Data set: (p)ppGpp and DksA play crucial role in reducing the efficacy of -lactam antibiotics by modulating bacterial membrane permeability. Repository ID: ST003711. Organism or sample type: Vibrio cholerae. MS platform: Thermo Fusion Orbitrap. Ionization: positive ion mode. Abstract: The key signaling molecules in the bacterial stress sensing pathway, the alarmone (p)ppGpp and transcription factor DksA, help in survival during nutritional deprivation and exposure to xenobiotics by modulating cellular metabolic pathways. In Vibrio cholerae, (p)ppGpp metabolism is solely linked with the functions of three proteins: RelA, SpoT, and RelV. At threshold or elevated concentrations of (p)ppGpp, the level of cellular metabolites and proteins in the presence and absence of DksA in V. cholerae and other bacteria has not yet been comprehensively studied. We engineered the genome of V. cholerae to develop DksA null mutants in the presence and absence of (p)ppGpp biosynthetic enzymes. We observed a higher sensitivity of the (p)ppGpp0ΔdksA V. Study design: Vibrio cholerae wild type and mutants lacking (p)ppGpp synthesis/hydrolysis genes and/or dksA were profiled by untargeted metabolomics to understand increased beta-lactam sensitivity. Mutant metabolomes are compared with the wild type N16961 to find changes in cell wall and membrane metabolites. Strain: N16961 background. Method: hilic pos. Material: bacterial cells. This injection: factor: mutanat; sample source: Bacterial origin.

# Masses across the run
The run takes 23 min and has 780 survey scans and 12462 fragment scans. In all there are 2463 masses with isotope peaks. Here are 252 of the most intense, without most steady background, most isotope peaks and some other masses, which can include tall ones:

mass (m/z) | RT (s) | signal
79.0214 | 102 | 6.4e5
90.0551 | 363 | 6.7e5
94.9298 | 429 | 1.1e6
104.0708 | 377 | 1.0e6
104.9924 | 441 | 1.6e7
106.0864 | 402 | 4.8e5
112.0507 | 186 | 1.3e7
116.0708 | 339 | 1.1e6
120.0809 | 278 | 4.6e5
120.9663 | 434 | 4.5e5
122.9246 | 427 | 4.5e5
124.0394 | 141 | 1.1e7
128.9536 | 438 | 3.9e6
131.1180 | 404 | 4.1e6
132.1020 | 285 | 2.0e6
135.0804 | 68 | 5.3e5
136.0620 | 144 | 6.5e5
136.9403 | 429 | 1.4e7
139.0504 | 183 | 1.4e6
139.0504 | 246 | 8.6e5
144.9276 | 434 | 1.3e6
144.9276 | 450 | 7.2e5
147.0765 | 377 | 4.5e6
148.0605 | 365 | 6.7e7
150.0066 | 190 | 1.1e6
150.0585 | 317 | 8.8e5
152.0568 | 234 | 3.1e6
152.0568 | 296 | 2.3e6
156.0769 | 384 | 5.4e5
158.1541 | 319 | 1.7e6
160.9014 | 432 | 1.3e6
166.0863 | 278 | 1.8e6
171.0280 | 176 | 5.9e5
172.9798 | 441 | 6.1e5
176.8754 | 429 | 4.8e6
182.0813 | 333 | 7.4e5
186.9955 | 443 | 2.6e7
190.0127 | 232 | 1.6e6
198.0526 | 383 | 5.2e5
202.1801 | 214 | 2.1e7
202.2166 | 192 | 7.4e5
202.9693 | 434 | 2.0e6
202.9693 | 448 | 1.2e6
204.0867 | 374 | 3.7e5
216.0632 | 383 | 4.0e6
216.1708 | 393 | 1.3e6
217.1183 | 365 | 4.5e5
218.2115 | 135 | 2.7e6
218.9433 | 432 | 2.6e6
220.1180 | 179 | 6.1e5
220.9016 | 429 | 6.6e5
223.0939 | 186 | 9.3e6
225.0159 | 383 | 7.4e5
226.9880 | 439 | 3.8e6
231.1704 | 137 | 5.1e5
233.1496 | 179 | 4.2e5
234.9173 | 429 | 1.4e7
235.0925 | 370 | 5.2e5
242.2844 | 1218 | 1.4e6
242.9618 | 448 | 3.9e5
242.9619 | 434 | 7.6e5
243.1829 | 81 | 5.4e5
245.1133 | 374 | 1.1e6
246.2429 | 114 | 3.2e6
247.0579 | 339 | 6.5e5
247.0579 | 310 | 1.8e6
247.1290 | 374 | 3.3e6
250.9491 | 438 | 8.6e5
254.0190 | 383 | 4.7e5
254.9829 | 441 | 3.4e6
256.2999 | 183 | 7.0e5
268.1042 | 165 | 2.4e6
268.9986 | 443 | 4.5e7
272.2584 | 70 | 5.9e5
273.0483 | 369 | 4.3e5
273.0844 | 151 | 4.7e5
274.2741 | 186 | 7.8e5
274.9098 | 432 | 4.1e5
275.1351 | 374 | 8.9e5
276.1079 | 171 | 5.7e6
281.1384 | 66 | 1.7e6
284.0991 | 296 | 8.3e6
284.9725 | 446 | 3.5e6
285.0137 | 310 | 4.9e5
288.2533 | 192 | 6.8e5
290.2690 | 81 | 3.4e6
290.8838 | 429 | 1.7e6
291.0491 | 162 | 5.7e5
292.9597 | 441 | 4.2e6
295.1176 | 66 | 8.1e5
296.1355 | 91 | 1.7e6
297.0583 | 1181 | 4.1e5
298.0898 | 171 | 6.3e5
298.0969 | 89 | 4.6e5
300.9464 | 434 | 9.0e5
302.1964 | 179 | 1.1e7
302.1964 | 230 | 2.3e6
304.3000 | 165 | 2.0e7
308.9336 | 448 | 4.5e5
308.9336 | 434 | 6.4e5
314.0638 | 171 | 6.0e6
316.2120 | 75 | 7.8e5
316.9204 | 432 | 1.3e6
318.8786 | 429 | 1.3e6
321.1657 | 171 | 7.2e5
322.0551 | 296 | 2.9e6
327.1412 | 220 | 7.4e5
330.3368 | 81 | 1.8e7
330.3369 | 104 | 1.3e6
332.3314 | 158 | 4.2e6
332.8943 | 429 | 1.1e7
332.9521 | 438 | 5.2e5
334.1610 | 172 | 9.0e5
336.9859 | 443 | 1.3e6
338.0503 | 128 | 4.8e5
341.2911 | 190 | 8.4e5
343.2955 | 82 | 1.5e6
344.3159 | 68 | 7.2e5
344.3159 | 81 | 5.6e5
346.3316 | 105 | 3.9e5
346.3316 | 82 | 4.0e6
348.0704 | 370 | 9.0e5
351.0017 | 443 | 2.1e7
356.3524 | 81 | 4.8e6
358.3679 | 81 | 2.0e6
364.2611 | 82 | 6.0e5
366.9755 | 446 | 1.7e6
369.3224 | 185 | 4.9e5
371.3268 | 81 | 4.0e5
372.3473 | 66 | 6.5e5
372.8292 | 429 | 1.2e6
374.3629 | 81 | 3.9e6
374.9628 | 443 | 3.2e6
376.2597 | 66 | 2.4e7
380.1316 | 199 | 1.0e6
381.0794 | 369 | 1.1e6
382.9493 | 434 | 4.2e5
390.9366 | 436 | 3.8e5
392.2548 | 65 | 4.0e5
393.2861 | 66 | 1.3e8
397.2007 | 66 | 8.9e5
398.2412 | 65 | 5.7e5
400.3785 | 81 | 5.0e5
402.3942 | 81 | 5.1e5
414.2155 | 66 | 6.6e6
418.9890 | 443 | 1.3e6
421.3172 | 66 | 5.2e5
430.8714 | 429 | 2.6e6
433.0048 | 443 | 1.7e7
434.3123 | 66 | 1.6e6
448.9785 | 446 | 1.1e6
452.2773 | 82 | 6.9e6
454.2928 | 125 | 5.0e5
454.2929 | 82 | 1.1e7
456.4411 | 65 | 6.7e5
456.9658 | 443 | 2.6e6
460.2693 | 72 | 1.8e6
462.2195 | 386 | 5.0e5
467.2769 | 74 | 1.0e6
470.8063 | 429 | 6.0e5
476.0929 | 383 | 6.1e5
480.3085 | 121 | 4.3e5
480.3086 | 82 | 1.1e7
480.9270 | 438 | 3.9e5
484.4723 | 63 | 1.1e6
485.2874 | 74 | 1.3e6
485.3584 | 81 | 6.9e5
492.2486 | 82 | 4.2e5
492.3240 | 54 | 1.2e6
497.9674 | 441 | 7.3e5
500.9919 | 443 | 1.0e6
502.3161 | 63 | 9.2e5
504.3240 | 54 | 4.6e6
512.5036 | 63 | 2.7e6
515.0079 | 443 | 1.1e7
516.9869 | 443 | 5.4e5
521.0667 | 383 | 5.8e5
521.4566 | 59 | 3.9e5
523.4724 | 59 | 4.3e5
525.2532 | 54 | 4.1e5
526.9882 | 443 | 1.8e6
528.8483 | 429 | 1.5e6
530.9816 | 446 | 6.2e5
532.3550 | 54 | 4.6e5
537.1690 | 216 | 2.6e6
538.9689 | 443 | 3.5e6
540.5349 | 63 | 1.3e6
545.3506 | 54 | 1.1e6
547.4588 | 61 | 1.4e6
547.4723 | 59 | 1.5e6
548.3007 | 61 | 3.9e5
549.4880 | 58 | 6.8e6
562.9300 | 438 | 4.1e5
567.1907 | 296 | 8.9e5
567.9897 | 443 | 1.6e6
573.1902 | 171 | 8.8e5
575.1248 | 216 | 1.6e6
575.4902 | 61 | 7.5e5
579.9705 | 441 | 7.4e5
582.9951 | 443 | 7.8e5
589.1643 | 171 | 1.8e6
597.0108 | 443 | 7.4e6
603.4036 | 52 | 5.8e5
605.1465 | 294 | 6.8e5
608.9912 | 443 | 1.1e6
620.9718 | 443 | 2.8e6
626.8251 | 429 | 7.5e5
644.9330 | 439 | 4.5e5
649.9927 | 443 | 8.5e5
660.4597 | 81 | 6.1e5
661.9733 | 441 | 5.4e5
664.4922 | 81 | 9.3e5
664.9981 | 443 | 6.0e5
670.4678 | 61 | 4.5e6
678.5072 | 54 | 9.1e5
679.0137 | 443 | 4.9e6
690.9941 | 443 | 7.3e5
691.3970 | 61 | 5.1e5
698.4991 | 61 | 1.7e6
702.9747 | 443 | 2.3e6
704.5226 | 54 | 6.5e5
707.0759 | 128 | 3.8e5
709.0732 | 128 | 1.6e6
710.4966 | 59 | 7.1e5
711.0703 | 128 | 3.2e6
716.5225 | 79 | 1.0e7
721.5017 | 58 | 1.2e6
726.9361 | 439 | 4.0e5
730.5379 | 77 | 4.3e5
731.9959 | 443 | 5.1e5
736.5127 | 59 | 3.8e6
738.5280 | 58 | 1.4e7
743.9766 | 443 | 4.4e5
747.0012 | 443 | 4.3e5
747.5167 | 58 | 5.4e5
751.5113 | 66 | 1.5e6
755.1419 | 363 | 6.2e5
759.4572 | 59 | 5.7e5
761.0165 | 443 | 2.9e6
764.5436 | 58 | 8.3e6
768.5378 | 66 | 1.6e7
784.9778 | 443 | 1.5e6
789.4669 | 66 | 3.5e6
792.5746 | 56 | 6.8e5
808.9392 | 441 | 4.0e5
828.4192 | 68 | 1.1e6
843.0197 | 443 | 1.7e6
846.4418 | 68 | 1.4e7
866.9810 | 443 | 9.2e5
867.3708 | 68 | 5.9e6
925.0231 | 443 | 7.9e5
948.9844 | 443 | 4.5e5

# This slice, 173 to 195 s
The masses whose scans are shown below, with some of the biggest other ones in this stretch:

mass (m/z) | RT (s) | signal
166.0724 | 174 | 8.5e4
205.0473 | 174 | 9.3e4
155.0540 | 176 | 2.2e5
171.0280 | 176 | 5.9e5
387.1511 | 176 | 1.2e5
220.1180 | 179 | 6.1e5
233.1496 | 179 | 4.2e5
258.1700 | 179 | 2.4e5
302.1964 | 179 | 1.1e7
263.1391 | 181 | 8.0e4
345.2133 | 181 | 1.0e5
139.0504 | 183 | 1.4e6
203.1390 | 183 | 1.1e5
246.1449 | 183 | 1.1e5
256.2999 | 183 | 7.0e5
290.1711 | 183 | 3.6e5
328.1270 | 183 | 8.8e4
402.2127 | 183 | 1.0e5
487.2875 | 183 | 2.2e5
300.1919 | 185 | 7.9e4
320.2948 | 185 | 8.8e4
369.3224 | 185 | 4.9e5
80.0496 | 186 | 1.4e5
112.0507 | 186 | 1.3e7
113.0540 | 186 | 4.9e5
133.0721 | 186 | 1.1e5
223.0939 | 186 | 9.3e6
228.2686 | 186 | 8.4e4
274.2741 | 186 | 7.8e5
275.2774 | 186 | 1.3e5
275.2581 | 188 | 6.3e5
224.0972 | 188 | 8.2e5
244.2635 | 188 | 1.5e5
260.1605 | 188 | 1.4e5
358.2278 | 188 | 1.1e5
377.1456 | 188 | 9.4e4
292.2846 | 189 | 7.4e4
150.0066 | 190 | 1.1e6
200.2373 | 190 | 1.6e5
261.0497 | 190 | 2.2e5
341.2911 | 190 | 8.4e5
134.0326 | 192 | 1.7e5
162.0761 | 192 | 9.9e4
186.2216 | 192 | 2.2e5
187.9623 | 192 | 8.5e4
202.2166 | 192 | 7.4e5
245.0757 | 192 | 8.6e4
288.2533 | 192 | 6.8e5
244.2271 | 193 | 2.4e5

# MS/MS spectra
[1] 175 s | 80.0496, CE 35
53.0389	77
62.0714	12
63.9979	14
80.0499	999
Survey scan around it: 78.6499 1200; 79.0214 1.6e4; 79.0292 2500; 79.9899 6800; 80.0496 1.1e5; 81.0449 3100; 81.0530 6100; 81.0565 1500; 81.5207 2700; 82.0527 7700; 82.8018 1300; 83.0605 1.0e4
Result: Composition C5H6N+; not identified further. May be an in-source fragment. Confidence 1.00.
Fragment ions:
- 53.0389 C4H5+ (loss of HCN)
- 80.0499 C5H6N+ precursor

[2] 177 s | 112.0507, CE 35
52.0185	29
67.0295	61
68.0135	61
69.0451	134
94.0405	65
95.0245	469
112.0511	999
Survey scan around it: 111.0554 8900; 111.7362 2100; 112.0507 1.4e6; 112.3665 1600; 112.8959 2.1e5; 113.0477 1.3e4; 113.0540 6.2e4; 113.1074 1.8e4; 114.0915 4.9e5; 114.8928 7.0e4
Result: [M+H]+, C4H5N3O, N=c1ccnc(O)[nH]1, Cytosine [level 2].
Fragment ions:
- 52.0185 C3H2N+ (loss of CH4N2O)
- 67.0295 C3H3N2+ (loss of CH3NO)
- 68.0135 C3H2NO+ (loss of CH4N2)
- 69.0451 C3H5N2+ (loss of HNCO)
- 94.0405 C4H4N3+ (loss of H2O)
- 95.0245 C4H3N2O+ (loss of NH3)
- 112.0511 C4H6N3O+ precursor

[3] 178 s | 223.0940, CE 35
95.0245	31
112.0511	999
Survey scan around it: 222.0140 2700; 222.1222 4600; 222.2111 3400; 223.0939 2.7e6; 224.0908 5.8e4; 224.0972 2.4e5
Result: Appears at about the same time as scan 2, and the two masses fit one molecule, C4H5N3O, as [M+H]+ there and [2M+H]+ here. So this ion is probably C8H11N6O2+.
Fragment ions:
- 112.0511 C4H6N3O+

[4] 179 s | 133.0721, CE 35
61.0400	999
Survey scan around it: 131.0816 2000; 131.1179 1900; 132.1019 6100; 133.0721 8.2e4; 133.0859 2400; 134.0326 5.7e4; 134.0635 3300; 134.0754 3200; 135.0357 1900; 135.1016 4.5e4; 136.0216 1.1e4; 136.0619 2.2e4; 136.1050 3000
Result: Likely formula C3H8N4O2 ([M+H]+, ion C3H9N4O2+). Confidence 0.77.
Chance of each structure for C3H8N4O2 [M+H]+:
- methylenediurea, NC(=O)NCNC(N)=O: 15%
- other: 85%

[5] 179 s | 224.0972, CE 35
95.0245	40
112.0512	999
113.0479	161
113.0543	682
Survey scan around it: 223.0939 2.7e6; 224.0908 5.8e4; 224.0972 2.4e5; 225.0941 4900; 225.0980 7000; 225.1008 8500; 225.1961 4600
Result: Composition C8H11N6O2+; not identified further. What was isolated is the M+1 isotope of that ion. Confidence 0.98.

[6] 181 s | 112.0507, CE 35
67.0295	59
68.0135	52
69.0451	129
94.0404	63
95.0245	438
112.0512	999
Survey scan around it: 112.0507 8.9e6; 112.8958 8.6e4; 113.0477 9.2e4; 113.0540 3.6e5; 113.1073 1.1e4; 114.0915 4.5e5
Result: Cytosine, C4H5N3O, [M+H]+, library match (level 2). SMILES N=c1ccnc(O)[nH]1.
Fragment ions:
- 67.0295 C3H3N2+ (loss of CH3NO)
- 68.0135 C3H2NO+ (loss of CH4N2)
- 69.0451 C3H5N2+ (loss of HNCO)
- 94.0404 C4H4N3+ (loss of H2O)
- 95.0245 C4H3N2O+ (loss of NH3)
- 112.0512 C4H6N3O+ precursor

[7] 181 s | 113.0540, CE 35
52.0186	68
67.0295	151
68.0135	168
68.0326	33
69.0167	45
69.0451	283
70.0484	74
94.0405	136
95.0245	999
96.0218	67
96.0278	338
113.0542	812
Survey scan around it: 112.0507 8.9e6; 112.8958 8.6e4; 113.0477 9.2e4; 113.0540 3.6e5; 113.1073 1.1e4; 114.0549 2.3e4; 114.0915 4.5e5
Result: Likely Cytosine, N=c1ccnc(O)[nH]1 (C4H5N3O, [M+H]+). Confidence 0.85. Likely class: Diazines. What was isolated is the M+1 isotope of that ion.

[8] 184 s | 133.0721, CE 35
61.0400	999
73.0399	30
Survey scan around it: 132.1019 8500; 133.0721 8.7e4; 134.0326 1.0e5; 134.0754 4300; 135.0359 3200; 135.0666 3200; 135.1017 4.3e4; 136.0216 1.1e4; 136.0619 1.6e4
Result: Likely formula C3H8N4O2 ([M+H]+, ion C3H9N4O2+). Confidence 0.77.
Chance of each structure for C3H8N4O2 [M+H]+:
- methylenediurea, NC(=O)NCNC(N)=O: 15%
- other: 85%

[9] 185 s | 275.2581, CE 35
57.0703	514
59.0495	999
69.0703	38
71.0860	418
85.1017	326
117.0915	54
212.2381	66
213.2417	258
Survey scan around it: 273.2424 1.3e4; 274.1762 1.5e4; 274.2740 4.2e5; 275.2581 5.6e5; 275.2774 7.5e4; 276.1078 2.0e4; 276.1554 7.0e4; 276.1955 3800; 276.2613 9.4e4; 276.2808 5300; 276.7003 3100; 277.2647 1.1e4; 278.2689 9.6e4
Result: Likely formula C16H34O3 ([M+H]+, ion C16H35O3+). Confidence 0.97.
Fragment ions:
- 57.0703 C4H9+
- 59.0495 C3H7O+
- 71.0860 C5H11+
- 85.1017 C6H13+
- 117.0915 C6H13O2+
Chance of each structure for C16H34O3 [M+H]+:
- 1-(1-decoxypropan-2-yloxy)propan-2-ol, CCCCCCCCCCOCC(C)OCC(C)O: 11%
- CC(C)CCCC(C)CCOCC(C)OCC(C)O (in silico): 8%
- other: 81%

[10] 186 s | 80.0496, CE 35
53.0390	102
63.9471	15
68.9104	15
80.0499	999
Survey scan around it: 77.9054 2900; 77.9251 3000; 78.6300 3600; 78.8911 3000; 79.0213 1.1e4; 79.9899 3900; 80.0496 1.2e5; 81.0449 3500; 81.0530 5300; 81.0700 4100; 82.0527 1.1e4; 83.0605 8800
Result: Composition C5H6N+; not identified further. Confidence 1.00.
Fragment ions:
- 53.0390 C4H5+ (loss of HCN)
- 80.0499 C5H6N+ precursor

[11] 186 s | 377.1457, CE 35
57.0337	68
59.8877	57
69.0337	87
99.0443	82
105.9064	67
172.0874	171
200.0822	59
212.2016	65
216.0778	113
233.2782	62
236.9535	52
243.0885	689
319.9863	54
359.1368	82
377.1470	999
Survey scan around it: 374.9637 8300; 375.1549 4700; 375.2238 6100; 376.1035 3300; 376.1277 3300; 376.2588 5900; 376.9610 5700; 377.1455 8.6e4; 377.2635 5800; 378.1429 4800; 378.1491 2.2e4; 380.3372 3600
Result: Formula C17H20N4O6, ion [M+H]+. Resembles Riboflavin (Cc1cc2nc3c(=O)[nH]c(=O)nc-3n(CC(O)C(O)C(O)CO)c2cc1C) but not peak for peak; possibly an isomer.
Fragment ions:
- 57.0337 C3H5O+
- 69.0337 C4H5O+
- 99.0443 C5H7O2+
- 172.0874 C10H10N3+
- 200.0822 C11H10N3O+
- 216.0778 C11H10N3O2+
- 243.0885 C12H11N4O2+
- 359.1368 C17H19N4O5+ (loss of H2O)
- 377.1470 C17H21N4O6+ precursor

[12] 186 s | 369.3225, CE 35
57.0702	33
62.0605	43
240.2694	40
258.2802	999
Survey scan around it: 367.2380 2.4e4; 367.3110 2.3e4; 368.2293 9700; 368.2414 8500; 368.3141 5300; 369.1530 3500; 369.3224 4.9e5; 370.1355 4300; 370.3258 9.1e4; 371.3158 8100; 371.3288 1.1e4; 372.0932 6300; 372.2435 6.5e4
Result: Formula C20H40N4O2 ([M+H]+), rings plus double bonds: 3. No structure assigned.
Fragment ions:
- 62.0605 C2H8NO+
- 258.2802 C16H36NO+

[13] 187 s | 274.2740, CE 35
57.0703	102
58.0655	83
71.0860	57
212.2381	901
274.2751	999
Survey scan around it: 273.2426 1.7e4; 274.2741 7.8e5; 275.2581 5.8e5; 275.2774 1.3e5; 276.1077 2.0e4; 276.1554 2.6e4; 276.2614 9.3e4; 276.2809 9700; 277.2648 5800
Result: Composition C16H36NO2+; not identified further. Confidence 1.00.
Fragment ions:
- 57.0703 C4H9+
- 58.0655 C3H8N+
- 71.0860 C5H11+
- 212.2381 C14H30N+ (loss of C2H6O2)
- 274.2751 C16H36NO2+ precursor

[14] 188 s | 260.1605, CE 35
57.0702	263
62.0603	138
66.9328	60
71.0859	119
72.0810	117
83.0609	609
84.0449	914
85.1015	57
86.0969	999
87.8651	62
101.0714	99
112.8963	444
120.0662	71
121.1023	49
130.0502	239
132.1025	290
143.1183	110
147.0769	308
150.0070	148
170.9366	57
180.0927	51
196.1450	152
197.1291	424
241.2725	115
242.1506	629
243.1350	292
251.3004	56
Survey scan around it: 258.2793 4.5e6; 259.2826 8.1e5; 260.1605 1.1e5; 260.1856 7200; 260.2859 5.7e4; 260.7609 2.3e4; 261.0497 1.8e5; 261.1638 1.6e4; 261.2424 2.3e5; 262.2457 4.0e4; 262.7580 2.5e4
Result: Likely formula C11H21N3O4 ([M+H]+, ion C11H22N3O4+). Confidence 0.98.
Fragment ions:
- 57.0702 C4H9+
- 62.0603 C2H8NO+
- 71.0859 C5H11+
- 72.0810 C4H10N+
- 83.0609 C4H7N2+
- 84.0449 C4H6NO+
- 85.1015 C6H13+
- 86.0969 C5H12N+
- 101.0714 C4H9N2O+
- 120.0662 C4H10NO3+
- 121.1023 C9H13+
- 130.0502 C5H8NO3+
- 132.1025 C6H14NO2+
- 143.1183 C7H15N2O+
- 147.0769 C5H11N2O3+
- 196.1450 C10H18N3O+ (loss of CH2O2 + H2O)
- 197.1291 C10H17N2O2+ (loss of CH5NO2)
- 242.1506 C11H20N3O3+ (loss of H2O)
- 243.1350 C11H19N2O4+ (loss of NH3)

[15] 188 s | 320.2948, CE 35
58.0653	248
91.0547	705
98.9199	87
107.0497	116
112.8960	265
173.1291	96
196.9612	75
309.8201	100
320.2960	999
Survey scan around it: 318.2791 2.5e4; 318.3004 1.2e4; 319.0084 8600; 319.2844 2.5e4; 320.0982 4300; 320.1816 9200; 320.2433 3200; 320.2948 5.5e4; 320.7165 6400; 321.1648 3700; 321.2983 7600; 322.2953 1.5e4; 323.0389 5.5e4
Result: Composition C21H38NO+; not identified further. Confidence 0.99.
Fragment ions:
- 58.0653 C3H8N+
- 91.0547 C7H7+
- 107.0497 C7H7O+
- 320.2960 C21H38NO+ precursor
Chance of each structure for C21H38NO [M]+:
- benzyl-(12-hydroxydodecyl)-dimethylazanium, C[N+](C)(CCCCCCCCCCCCO)Cc1ccccc1: 25%
- benzyl-(2-hydroxydodecyl)-dimethylazanium, CCCCCCCCCCC(O)C[N+](C)(C)Cc1ccccc1: 7%
- CCCCCCCCCCCC[N+](C)(C)C(O)c1ccccc1 (in silico): 4%
- other: 64%

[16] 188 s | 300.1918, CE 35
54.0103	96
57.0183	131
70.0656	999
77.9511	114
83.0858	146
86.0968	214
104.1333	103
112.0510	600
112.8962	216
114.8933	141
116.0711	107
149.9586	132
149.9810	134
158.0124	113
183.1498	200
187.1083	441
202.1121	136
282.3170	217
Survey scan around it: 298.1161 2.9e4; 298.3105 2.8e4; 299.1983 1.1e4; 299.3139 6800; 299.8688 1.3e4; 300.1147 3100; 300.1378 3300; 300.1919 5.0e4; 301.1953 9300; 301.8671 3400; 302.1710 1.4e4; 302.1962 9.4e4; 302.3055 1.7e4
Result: Likely formula C14H25N3O4 ([M+H]+, ion C14H26N3O4+). Confidence 0.72.
Fragment ions:
- 70.0656 C4H8N+
- 83.0858 C6H11+
- 86.0968 C5H12N+
- 112.0510 C4H6N3O+
- 116.0711 C5H10NO2+
- 183.1498 C10H19N2O+
- 187.1083 C8H15N2O3+
Chance of each structure for C14H25N3O4 [M+H]+:
- Ala-Pro-Ile, CCC(C)C(NC(=O)C1CCCN1C(=O)C(C)N)C(=O)O: 14%
- Ile-Pro-Ala, CCC(C)C(N)C(=O)N1CCCC1C(=O)NC(C)C(=O)O: 12%
- Leu-Pro-Ala, CC(C)CC(N)C(=O)N1CCCC1C(=O)NC(C)C(=O)O: 8%
- Ala-Ile-Pro, CCC(C)C(NC(=O)C(C)N)C(=O)N1CCCC1C(=O)O: 7%
- Pro-Ile-Ala, CCC(C)C(NC(=O)C1CCCN1)C(=O)NC(C)C(=O)O: 6%
- other: 53%

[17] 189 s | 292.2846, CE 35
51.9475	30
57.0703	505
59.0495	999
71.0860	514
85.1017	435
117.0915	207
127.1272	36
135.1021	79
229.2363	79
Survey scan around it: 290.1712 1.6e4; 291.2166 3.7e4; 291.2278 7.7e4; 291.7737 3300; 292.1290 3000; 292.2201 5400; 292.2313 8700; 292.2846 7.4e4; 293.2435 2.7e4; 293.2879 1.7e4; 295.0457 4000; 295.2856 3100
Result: Likely formula C16H34O3 ([M+NH4]+, ion C16H38NO3+). Confidence 0.95.
Fragment ions:
- 57.0703 C4H9+
- 59.0495 C3H7O+
- 71.0860 C5H11+
- 85.1017 C6H13+
- 117.0915 C6H13O2+
- 135.1021 C6H15O3+

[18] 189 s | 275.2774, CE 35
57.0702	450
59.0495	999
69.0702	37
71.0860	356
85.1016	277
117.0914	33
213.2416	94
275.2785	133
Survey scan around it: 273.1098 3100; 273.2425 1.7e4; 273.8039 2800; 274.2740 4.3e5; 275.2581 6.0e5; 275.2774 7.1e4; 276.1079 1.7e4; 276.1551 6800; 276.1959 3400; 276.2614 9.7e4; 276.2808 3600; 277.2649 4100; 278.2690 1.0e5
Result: Composition C16H36NO2+; not identified further. What was isolated is the M+1 isotope of that ion. Confidence 0.94. The spectrum may be mixed.

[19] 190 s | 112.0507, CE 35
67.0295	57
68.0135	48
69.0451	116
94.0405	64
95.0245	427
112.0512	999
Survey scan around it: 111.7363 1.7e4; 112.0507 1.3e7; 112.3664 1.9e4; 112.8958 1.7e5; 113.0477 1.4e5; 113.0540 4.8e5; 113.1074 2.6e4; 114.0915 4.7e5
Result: Putatively Cytosine (C4H5N3O, [M+H]+): n1ccc(=N)[nH]c1O.
Fragment ions:
- 67.0295 C3H3N2+ (loss of CH3NO)
- 68.0135 C3H2NO+ (loss of CH4N2)
- 69.0451 C3H5N2+ (loss of HNCO)
- 94.0405 C4H4N3+ (loss of H2O)
- 95.0245 C4H3N2O+ (loss of NH3)
- 112.0512 C4H6N3O+ precursor

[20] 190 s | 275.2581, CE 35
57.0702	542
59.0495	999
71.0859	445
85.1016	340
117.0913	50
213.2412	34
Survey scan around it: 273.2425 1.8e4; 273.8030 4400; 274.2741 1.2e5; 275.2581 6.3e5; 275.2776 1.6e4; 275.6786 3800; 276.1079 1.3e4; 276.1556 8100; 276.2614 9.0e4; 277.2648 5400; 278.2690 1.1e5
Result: Likely formula C16H34O3 ([M+H]+, ion C16H35O3+). Confidence 0.99.
Fragment ions:
- 57.0702 C4H9+
- 59.0495 C3H7O+
- 71.0859 C5H11+
- 85.1016 C6H13+
- 117.0913 C6H13O2+
Chance of each structure for C16H34O3 [M+H]+:
- 1-(1-decoxypropan-2-yloxy)propan-2-ol, CCCCCCCCCCOCC(C)OCC(C)O: 11%
- CC(C)CCCC(C)CCOCC(C)OCC(C)O (in silico): 8%
- other: 81%

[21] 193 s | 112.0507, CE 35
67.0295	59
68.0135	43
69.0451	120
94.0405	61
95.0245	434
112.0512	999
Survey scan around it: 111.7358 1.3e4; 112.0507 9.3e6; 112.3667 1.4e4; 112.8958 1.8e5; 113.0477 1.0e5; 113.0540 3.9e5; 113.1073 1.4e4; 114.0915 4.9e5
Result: Neutral formula C4H5N3O ([M+H]+); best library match Cytosine, SMILES c1(O)nccc(=N)[nH]1.
Fragment ions:
- 67.0295 C3H3N2+ (loss of CH3NO)
- 68.0135 C3H2NO+ (loss of CH4N2)
- 69.0451 C3H5N2+ (loss of HNCO)
- 94.0405 C4H4N3+ (loss of H2O)
- 95.0245 C4H3N2O+ (loss of NH3)
- 112.0512 C4H6N3O+ precursor

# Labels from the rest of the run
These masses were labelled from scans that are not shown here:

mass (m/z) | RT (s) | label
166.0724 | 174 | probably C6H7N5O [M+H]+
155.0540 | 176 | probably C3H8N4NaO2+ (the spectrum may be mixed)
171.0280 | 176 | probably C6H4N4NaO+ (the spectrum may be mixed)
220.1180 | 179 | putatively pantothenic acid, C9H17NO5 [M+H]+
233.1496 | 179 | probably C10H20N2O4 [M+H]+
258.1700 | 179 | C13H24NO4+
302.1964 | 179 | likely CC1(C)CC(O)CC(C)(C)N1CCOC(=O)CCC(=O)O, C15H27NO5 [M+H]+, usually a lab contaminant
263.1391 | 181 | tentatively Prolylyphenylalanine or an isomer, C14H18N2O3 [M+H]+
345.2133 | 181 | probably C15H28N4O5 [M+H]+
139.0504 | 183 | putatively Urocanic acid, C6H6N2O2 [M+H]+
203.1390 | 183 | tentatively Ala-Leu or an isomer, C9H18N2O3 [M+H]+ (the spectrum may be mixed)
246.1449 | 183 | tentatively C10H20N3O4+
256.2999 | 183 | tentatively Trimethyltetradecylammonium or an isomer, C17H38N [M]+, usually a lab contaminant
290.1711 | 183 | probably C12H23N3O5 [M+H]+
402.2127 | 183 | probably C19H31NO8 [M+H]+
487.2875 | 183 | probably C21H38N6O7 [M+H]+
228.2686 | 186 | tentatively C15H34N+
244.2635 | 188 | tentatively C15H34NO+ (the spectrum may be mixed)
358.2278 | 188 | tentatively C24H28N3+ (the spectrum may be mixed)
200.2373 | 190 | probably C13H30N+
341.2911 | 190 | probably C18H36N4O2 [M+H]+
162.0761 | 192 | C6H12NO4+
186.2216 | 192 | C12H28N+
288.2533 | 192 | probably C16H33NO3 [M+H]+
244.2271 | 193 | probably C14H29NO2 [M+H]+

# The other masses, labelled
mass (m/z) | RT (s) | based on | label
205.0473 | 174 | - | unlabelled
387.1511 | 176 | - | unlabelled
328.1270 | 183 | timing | probably [M+K]+ of the molecule that gives 290.1711 (C12H23N3O5)
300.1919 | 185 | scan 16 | probably C14H25N3O4 [M+H]+
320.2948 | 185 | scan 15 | C21H38NO+
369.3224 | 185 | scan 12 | probably C20H40N4O2 [M+H]+
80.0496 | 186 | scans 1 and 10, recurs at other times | C5H6N+ (perhaps background, or a peak's tail)
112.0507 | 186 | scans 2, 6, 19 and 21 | putatively Cytosine, C4H5N3O [M+H]+
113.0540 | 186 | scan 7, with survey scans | probably an isotope peak of 112.0507
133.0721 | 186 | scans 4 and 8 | probably C3H8N4O2 [M+H]+
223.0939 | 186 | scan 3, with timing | probably [2M+H]+ of the molecule that gives 112.0507 (putatively Cytosine)
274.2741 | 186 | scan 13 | C16H36NO2+
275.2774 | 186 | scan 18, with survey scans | probably an isotope peak of 274.2741
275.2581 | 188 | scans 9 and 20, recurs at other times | probably C16H34O3 [M+H]+ (perhaps background, or a peak's tail)
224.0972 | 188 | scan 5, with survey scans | probably an isotope peak of 223.0939
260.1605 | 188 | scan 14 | probably C11H21N3O4 [M+H]+
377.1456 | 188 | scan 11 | tentatively Riboflavin or an isomer, C17H20N4O6 [M+H]+
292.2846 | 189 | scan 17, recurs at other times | probably C16H34O3 [M+NH4]+ (perhaps background, or a peak's tail)
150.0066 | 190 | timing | probably [M+K]+ of the molecule that gives 112.0507 (putatively Cytosine)
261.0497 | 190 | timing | probably [2M+K]+ of the molecule that gives 112.0507 (putatively Cytosine)
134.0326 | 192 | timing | probably [M+Na]+ of the molecule that gives 112.0507 (putatively Cytosine)
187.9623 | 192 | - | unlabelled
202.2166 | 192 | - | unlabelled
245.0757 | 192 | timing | probably [2M+Na]+ of the molecule that gives 112.0507 (putatively Cytosine)

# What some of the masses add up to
- At 183 s, 2 masses probably come from one molecule, C12H23N3O5: 290.1711 [M+H]+ and 328.1270 [M+K]+.
- At 186 s, 6 masses probably come from one molecule, putatively Cytosine (C4H5N3O): 112.0507 [M+H]+, 134.0326 [M+Na]+, 150.0066 [M+K]+, 223.0939 [2M+H]+, 245.0757 [2M+Na]+ and 261.0497 [2M+K]+.